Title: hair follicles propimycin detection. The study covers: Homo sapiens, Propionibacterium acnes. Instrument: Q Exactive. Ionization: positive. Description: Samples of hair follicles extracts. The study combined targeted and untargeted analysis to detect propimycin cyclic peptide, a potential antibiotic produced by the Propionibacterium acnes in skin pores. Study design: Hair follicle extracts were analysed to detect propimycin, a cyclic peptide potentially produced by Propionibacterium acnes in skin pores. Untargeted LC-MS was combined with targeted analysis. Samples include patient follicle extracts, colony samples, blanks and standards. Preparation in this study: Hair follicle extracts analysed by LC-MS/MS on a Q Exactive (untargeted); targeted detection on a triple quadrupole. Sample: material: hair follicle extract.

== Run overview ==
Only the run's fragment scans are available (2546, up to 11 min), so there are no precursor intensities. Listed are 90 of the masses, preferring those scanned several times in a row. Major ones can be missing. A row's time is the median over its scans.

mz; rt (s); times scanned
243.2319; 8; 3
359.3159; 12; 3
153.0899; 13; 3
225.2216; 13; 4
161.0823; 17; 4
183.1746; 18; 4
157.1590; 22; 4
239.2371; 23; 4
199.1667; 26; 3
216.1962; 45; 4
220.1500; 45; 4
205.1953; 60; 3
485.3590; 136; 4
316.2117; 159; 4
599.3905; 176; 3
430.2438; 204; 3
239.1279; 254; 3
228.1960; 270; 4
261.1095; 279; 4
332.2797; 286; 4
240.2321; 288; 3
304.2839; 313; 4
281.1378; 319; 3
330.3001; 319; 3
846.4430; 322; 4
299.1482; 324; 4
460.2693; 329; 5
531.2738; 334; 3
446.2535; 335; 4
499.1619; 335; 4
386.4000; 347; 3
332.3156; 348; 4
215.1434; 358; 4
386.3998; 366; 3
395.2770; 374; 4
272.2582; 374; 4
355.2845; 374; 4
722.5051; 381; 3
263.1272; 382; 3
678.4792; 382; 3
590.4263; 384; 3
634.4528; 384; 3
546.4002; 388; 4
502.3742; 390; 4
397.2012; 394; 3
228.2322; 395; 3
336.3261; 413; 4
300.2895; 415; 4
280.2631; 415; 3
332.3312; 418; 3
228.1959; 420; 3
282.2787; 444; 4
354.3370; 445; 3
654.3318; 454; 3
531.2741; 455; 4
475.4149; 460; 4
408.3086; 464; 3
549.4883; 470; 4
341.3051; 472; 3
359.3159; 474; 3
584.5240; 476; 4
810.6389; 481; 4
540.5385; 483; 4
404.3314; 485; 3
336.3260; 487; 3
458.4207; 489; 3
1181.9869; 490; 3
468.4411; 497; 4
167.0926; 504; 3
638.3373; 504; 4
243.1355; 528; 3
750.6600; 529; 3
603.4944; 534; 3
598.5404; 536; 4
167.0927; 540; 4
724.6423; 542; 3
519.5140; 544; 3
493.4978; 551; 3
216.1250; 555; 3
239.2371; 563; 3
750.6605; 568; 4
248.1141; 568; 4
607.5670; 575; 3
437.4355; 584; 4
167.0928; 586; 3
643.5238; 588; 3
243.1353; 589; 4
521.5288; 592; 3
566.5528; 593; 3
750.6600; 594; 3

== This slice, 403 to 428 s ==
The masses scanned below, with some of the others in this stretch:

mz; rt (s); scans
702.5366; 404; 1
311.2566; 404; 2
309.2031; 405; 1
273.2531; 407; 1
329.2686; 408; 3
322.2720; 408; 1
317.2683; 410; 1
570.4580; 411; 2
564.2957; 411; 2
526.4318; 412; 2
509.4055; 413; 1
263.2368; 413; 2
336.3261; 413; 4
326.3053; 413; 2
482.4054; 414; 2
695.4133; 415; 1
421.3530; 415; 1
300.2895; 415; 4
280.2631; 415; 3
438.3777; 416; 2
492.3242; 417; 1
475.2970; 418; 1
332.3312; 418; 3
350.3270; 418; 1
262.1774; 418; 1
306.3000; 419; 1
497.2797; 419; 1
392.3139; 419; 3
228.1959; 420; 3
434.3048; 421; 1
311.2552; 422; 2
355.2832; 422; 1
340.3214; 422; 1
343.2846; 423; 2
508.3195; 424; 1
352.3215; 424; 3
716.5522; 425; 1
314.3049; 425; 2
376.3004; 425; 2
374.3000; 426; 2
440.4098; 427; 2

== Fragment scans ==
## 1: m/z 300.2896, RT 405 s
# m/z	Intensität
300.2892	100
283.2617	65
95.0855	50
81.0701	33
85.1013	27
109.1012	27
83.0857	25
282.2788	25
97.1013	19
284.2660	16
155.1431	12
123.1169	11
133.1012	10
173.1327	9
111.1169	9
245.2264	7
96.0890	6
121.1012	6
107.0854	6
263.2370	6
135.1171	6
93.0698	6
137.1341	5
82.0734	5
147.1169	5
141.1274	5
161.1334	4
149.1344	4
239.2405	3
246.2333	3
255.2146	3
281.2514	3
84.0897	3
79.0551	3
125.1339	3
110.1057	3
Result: [M+H]+ of C18H37NO2; probably Palmitoylethanolamide, CCCCCCCCCCCCCCCC(=O)NCCO or a near isomer. (p = 0.72). Class: Organonitrogen compounds.
Annotated peaks: 300.2892: C18H38NO2+ precursor; 283.2617: C18H35O2+; 282.2788: C18H36NO+; 161.1334: C12H17+; 155.1431: C10H19O+; 147.1169: C11H15+; 141.1274: C9H17O+; 133.1012: C10H13+; 111.1169: C8H15+; 109.1012: C8H13+; 107.0854: C8H11+; 97.1013: C7H13+; 95.0855: C7H11+; 93.0698: C7H9+; 85.1013: C6H13+; 83.0857: C6H11+; 81.0701: C6H9+; 79.0551: C6H7+

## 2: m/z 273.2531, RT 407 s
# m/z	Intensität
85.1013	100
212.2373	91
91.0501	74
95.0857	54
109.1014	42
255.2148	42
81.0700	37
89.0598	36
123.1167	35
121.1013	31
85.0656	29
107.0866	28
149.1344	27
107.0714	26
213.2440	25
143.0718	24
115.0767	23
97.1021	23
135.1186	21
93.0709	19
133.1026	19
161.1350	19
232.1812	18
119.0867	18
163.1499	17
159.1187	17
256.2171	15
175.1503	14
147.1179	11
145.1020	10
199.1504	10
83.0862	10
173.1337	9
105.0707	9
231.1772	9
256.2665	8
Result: By mass alone: 97.1021 C7H13+, 89.0598 C4H9O2+, 85.1013 C6H13+, 85.0656 C5H9O+, 83.0862 C6H11+. Tentative formulas, best first: C15H33N2O2+, score 0.20. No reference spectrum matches.

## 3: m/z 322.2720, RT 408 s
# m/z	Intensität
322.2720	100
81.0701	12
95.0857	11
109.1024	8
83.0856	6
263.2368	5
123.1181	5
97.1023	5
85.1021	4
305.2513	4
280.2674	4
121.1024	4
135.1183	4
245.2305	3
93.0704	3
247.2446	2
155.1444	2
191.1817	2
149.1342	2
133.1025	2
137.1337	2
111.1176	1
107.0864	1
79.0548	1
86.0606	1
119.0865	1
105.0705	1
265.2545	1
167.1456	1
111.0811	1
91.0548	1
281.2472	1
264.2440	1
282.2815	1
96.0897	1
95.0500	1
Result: The ion is C20H36NO2+. This scan alone may not settle the call. (p = 0.93).
Annotated peaks: 322.2720: C20H36NO2+ precursor; 281.2472: C18H33O2+; 263.2368: C18H31O+; 119.0865: C9H11+; 111.1176: C8H15+; 111.0811: C7H11O+; 107.0864: C8H11+; 105.0705: C8H9+; 95.0857: C7H11+; 95.0500: C6H7O+; 93.0704: C7H9+; 91.0548: C7H7+; 85.1021: C6H13+; 83.0856: C6H11+; 81.0701: C6H9+; 79.0548: C6H7+

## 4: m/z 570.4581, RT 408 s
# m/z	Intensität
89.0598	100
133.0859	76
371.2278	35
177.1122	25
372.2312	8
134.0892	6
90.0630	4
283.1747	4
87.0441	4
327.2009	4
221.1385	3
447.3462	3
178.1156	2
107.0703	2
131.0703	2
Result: Ion C29H64NO9+, likely [M+NH4]+ of C29H60O9; structure open. (p = 0.96). Class: Organooxygen compounds.
Annotated peaks: 371.2278: C16H35O9+; 283.1747: C12H27O7+; 177.1122: C8H17O4+; 133.0859: C6H13O3+; 89.0598: C4H9O2+
Structure candidates for C29H60O9 [M+NH4]+, most likely first: CCCCCCCCCCCC(C)OCCOCCOCCOCCOCCOCCOCCOCCO: 26%; CCCCCCCCCCCCCOCCOCCOCCOCCOCCOCCOCCOCCO: 14%; CCCCCCCCCCC(CC)OCCOCCOCCOCCOCCOCCOCCOCCO (in silico): 4%; CCCCCCC(CCCCCC)OCCOCCOCCOCCOCCOCCOCCOCCO (in silico): 3%; something else: 53%

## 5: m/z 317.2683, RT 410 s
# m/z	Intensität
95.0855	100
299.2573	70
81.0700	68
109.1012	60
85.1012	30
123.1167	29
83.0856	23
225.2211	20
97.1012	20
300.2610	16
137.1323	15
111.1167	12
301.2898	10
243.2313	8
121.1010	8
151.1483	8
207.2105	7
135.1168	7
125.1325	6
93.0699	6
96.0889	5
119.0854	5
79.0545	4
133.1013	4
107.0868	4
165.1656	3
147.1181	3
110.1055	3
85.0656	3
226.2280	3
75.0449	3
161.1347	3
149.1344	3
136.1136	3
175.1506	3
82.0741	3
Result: [M+H]+ of MG 15:0, C18H36O4. (p = 0.95).
Annotated peaks: 299.2573: C18H35O3+; 243.2313: C15H31O2+; 225.2211: C15H29O+; 207.2105: C15H27+; 151.1483: C11H19+; 137.1323: C10H17+; 133.1013: C10H13+; 125.1325: C9H17+; 119.0854: C9H11+; 111.1167: C8H15+; 109.1012: C8H13+; 97.1012: C7H13+; 95.0855: C7H11+; 93.0699: C7H9+; 85.1012: C6H13+; 83.0856: C6H11+; 81.0700: C6H9+; 79.0545: C6H7+

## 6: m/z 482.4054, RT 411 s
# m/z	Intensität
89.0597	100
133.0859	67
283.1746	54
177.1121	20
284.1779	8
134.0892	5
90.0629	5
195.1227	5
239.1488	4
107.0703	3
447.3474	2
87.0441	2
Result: Ion C25H56NO7+, likely [M+NH4]+ of C25H52O7; structure open. (p = 0.88).
Annotated peaks: 283.1746: C12H27O7+; 195.1227: C8H19O5+
Structure candidates for C25H52O7 [M+NH4]+, most likely first: CCCCCCCCCCCCCOCCOCCOCCOCCOCCOCCO: 27%; CCCCCCCCCCCC(C)OCCOCCOCCOCCOCCOCCO (in silico): 8%; something else: 65%

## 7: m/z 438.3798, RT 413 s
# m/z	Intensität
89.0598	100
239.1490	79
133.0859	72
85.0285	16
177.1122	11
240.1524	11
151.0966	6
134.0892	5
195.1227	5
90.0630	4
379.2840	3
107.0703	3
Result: Ion C23H52NO6+, likely [M+NH4]+ of C23H48O6; structure open. (p = 0.90). Class: Organooxygen compounds.
Annotated peaks: 239.1490: C10H23O6+; 195.1227: C8H19O5+; 151.0966: C6H15O4+; 85.0285: C4H5O2+
Structure candidates for C23H48O6 [M+NH4]+, most likely first: 2-[2-[2-[2-(2-tridecoxyethoxy)ethoxy]ethoxy]ethoxy]ethanol, CCCCCCCCCCCCCOCCOCCOCCOCCOCCO: 13%; CCCCCCCCCCCC(C)OCCOCCOCCOCCOCCO (in silico): 8%; CCCCCCCC(CCCCC)OCCOCCOCCOCCOCCO: 3%; something else: 76%

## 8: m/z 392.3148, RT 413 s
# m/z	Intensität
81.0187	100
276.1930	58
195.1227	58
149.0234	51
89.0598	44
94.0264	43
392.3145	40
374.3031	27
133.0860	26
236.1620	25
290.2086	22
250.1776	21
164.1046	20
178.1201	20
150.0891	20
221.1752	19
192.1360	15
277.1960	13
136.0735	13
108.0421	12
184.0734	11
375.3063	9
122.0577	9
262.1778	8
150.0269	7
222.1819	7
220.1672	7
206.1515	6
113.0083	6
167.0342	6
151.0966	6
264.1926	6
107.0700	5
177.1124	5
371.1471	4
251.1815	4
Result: Ion C22H43NNaO3+, likely [M+Na]+ of C22H43NO3; structure open. (p = 0.75).
Annotated peaks: 392.3145: C22H43NNaO3+ precursor; 374.3031: C22H41NNaO2+; 290.2086: C16H29NNaO2+; 276.1930: C15H27NNaO2+; 264.1926: C14H27NNaO2+; 262.1778: C14H25NNaO2+; 250.1776: C13H25NNaO2+; 236.1620: C12H23NNaO2+; 222.1819: C12H25NNaO+; 220.1672: C12H23NNaO+; 206.1515: C11H21NNaO+; 192.1360: C10H19NNaO+; 178.1201: C9H17NNaO+; 164.1046: C8H15NNaO+; 150.0891: C7H13NNaO+; 136.0735: C6H11NNaO+; 122.0577: C5H9NNaO+; 108.0421: C4H7NNaO+; 107.0700: C4H11O3+; 94.0264: C3H5NNaO+

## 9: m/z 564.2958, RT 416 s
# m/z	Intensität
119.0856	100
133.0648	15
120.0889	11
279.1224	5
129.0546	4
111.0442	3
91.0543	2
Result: Tentative composition C33H42NO7+. (p = 0.60).
Annotated peaks: 279.1224: C15H19O5+; 133.0648: C9H9O+; 129.0546: C6H9O3+; 119.0856: C9H11+

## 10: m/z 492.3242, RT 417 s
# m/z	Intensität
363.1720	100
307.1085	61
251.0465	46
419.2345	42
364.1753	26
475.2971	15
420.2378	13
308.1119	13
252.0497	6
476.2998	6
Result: Tentatively bis(2,4-ditert-butylphenyl) hydrogen phosphate, CC(C)(C)c1ccc(OP(=O)(O)Oc2ccc(C(C)(C)C)cc2C(C)(C)C)c(C(C)(C)C)c1 (C28H43O4P, [M+NH4]+). (p = 0.64).
Annotated peaks: 475.2971: C28H44O4P+; 419.2345: C24H36O4P+; 363.1720: C20H28O4P+; 307.1085: C16H20O4P+; 251.0465: C12H12O4P+
Structure candidates for C28H43O4P [M+NH4]+, most likely first: bis(2,4-ditert-butylphenyl) hydrogen phosphate, CC(C)(C)c1ccc(OP(=O)(O)Oc2ccc(C(C)(C)C)cc2C(C)(C)C)c(C(C)(C)C)c1: 64%; bis(2,6-ditert-butylphenyl) hydrogen phosphate, CC(C)(C)c1cccc(C(C)(C)C)c1OP(=O)(O)Oc1c(C(C)(C)C)cccc1C(C)(C)C: 4%; bis(3,5-ditert-butylphenyl) hydrogen phosphate, CC(C)(C)c1cc(OP(=O)(O)Oc2cc(C(C)(C)C)cc(C(C)(C)C)c2)cc(C(C)(C)C)c1: 3%; something else: 29%

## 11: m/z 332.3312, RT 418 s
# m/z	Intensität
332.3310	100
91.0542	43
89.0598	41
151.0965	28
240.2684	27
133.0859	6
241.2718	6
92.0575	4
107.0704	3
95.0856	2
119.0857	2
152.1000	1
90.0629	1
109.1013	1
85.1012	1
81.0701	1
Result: Benzyl-dimethyl-tetradecylammonium, CCCCCCCCCCCCCC[N+](C)(C)Cc1ccccc1 or a close isomer (C23H42N, [M]+).

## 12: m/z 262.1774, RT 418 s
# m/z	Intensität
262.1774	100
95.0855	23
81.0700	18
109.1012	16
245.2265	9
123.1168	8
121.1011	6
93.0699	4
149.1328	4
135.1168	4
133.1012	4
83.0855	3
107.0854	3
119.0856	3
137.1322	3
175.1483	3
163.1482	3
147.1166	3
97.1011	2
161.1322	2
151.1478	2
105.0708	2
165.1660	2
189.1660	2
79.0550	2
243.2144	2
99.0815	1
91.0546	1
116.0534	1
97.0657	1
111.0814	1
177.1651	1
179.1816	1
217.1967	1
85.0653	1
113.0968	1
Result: By mass alone: 163.1482 C12H19+, 151.1478 C11H19+, 149.1328 C11H17+, 137.1322 C10H17+, 109.1012 C8H13+, 107.0854 C8H11+, 97.1011 C7H13+, 95.0855 C7H11+, 93.0699 C7H9+, 83.0855 C6H11+, 81.0700 C6H9+, 79.0550 C6H7+. No confident formula. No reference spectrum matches.

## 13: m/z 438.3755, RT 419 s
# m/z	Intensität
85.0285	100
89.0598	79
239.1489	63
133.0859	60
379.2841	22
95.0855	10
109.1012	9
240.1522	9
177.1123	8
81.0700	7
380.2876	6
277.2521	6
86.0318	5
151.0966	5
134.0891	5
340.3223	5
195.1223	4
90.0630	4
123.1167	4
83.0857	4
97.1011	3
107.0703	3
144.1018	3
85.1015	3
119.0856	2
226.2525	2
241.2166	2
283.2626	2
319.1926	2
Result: Tentatively 2-[2-[2-[2-(2-tridecoxyethoxy)ethoxy]ethoxy]ethoxy]ethanol, CCCCCCCCCCCCCOCCOCCOCCOCCOCCO or a related isomer (C23H48O6, [M+NH4]+). (p = 0.50).
Annotated peaks: 340.3223: C21H42NO2+; 239.1489: C10H23O6+; 195.1223: C8H19O5+; 151.0966: C6H15O4+; 109.1012: C8H13+; 95.0855: C7H11+; 85.0285: C4H5O2+; 81.0700: C6H9+
Structure candidates for C23H48O6 [M+NH4]+, most likely first: 2-[2-[2-[2-(2-tridecoxyethoxy)ethoxy]ethoxy]ethoxy]ethanol, CCCCCCCCCCCCCOCCOCCOCCOCCOCCO: 28%; CCCCCCCCCCCC(C)OCCOCCOCCOCCOCCO (in silico): 3%; something else: 69%

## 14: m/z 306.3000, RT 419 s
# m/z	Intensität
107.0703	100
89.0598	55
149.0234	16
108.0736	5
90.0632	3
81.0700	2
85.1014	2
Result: Tentatively 2-(2-tridecoxyethoxy)ethanol, CCCCCCCCCCCCCOCCOCCO or a related isomer (C17H36O3, [M+NH4]+). (p = 0.63).
Annotated peaks: 107.0703: C4H11O3+

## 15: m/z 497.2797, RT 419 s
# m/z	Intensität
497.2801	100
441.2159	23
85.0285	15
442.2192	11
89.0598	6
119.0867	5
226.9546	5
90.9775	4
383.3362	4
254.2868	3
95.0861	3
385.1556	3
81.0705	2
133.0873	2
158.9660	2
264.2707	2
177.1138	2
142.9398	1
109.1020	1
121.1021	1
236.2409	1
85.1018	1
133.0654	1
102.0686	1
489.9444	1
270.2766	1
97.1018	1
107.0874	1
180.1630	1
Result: Elutes with scan 10, and the two masses fit one molecule, C28H43O4P, as [M+NH4]+ there and [M+Na]+ here. So this ion is probably C28H43NaO4P+.

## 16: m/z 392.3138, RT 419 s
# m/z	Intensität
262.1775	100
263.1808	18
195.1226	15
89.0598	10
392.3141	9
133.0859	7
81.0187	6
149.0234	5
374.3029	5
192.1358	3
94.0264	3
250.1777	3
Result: Tentative composition C22H43NNaO3+. (p = 0.51).
Annotated peaks: 392.3141: C22H43NNaO3+ precursor; 374.3029: C22H41NNaO2+; 262.1775: C14H25NNaO2+

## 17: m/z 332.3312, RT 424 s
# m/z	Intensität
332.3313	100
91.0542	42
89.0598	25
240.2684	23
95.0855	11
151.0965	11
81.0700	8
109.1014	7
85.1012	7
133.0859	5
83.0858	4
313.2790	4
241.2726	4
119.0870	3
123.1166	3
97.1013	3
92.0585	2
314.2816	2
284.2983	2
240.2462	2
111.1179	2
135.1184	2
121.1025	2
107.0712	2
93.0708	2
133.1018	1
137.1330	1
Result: [M]+ of C23H42N; probably Benzyl-dimethyl-tetradecylammonium, CCCCCCCCCCCCCC[N+](C)(C)Cc1ccccc1 or a near isomer. (p = 0.87). Class: Benzene and substituted derivatives.
Annotated peaks: 332.3313: C23H42N+ precursor; 240.2684: C16H34N+; 111.1179: C8H15+; 109.1014: C8H13+; 97.1013: C7H13+; 95.0855: C7H11+; 91.0542: C7H7+; 85.1012: C6H13+; 83.0858: C6H11+; 81.0700: C6H9+

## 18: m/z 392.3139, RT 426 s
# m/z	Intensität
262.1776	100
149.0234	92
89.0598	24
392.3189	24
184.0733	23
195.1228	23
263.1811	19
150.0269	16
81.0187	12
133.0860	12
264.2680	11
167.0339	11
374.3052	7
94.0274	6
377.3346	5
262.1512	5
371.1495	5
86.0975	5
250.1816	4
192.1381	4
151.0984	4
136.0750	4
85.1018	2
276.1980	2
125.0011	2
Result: Tentative composition C22H43NNaO3+. (p = 0.51).
Annotated peaks: 374.3052: C22H41NNaO2+; 264.2680: C18H34N+; 262.1776: C14H25NNaO2+

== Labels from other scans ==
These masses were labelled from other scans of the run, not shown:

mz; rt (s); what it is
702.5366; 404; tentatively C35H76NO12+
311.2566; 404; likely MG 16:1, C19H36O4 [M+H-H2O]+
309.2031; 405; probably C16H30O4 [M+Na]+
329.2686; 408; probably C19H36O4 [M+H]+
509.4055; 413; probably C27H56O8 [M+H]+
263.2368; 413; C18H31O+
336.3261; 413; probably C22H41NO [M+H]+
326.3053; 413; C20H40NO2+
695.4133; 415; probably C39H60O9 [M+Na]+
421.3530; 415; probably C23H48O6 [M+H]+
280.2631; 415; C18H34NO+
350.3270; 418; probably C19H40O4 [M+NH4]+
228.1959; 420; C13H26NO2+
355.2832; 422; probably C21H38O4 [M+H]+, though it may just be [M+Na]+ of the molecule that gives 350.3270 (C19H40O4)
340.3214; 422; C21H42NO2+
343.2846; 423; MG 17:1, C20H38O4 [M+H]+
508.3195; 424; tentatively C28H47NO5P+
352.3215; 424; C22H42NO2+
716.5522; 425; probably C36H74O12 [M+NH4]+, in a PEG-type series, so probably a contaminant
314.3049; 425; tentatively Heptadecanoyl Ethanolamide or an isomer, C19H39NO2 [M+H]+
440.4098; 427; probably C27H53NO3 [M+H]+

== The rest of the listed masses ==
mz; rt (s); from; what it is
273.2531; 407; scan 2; unknown
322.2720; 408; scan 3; probably C20H36NO2+
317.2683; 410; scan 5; MG 15:0, C18H36O4 [M+H]+
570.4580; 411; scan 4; probably C29H60O9 [M+NH4]+
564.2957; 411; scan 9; tentatively C33H42NO7+
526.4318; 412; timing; probably [M+NH4]+ of the molecule that gives 509.4055 (C27H56O8)
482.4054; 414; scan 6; probably C25H52O7 [M+NH4]+
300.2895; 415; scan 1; likely Palmitoylethanolamide or an isomer, C18H37NO2 [M+H]+
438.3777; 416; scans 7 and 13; tentatively 2-[2-[2-[2-(2-tridecoxyethoxy)ethoxy]ethoxy]ethoxy]ethanol or an isomer, C23H48O6 [M+NH4]+, usually a lab contaminant
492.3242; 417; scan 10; tentatively bis(2,4-ditert-butylphenyl) hydrogen phosphate, C28H43O4P [M+NH4]+, usually a lab contaminant
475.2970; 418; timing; probably [M+H]+ of the molecule that gives 492.3242 (C28H43O4P), usually a lab contaminant
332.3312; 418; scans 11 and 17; likely Benzyl-dimethyl-tetradecylammonium or an isomer, C23H42N [M]+, usually a lab contaminant
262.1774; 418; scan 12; unknown
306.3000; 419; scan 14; tentatively 2-(2-tridecoxyethoxy)ethanol or an isomer, C17H36O3 [M+NH4]+, usually a lab contaminant
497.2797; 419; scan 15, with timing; probably [M+Na]+ of the molecule that gives 492.3242 (C28H43O4P), usually a lab contaminant
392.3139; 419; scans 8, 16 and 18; probably C22H43NO3 [M+Na]+
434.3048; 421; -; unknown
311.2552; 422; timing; probably [M+Na]+ of the molecule that gives 306.3000 (tentatively 2-(2-tridecoxyethoxy)ethanol or an isomer), usually a lab contaminant
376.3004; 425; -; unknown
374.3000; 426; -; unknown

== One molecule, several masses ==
- At 413 s, 2 masses probably come from one molecule, C27H56O8: 509.4055 [M+H]+ and 526.4318 [M+NH4]+.
- At 417 s, 3 masses probably come from one molecule, tentatively bis(2,4-ditert-butylphenyl) hydrogen phosphate (C28H43O4P), usually a lab contaminant: 492.3242 [M+NH4]+, 475.2970 [M+H]+ and 497.2797 [M+Na]+.
- At 419 s, 2 masses probably come from one molecule, tentatively 2-(2-tridecoxyethoxy)ethanol or an isomer (C17H36O3), usually a lab contaminant: 306.3000 [M+NH4]+ and 311.2552 [M+Na]+.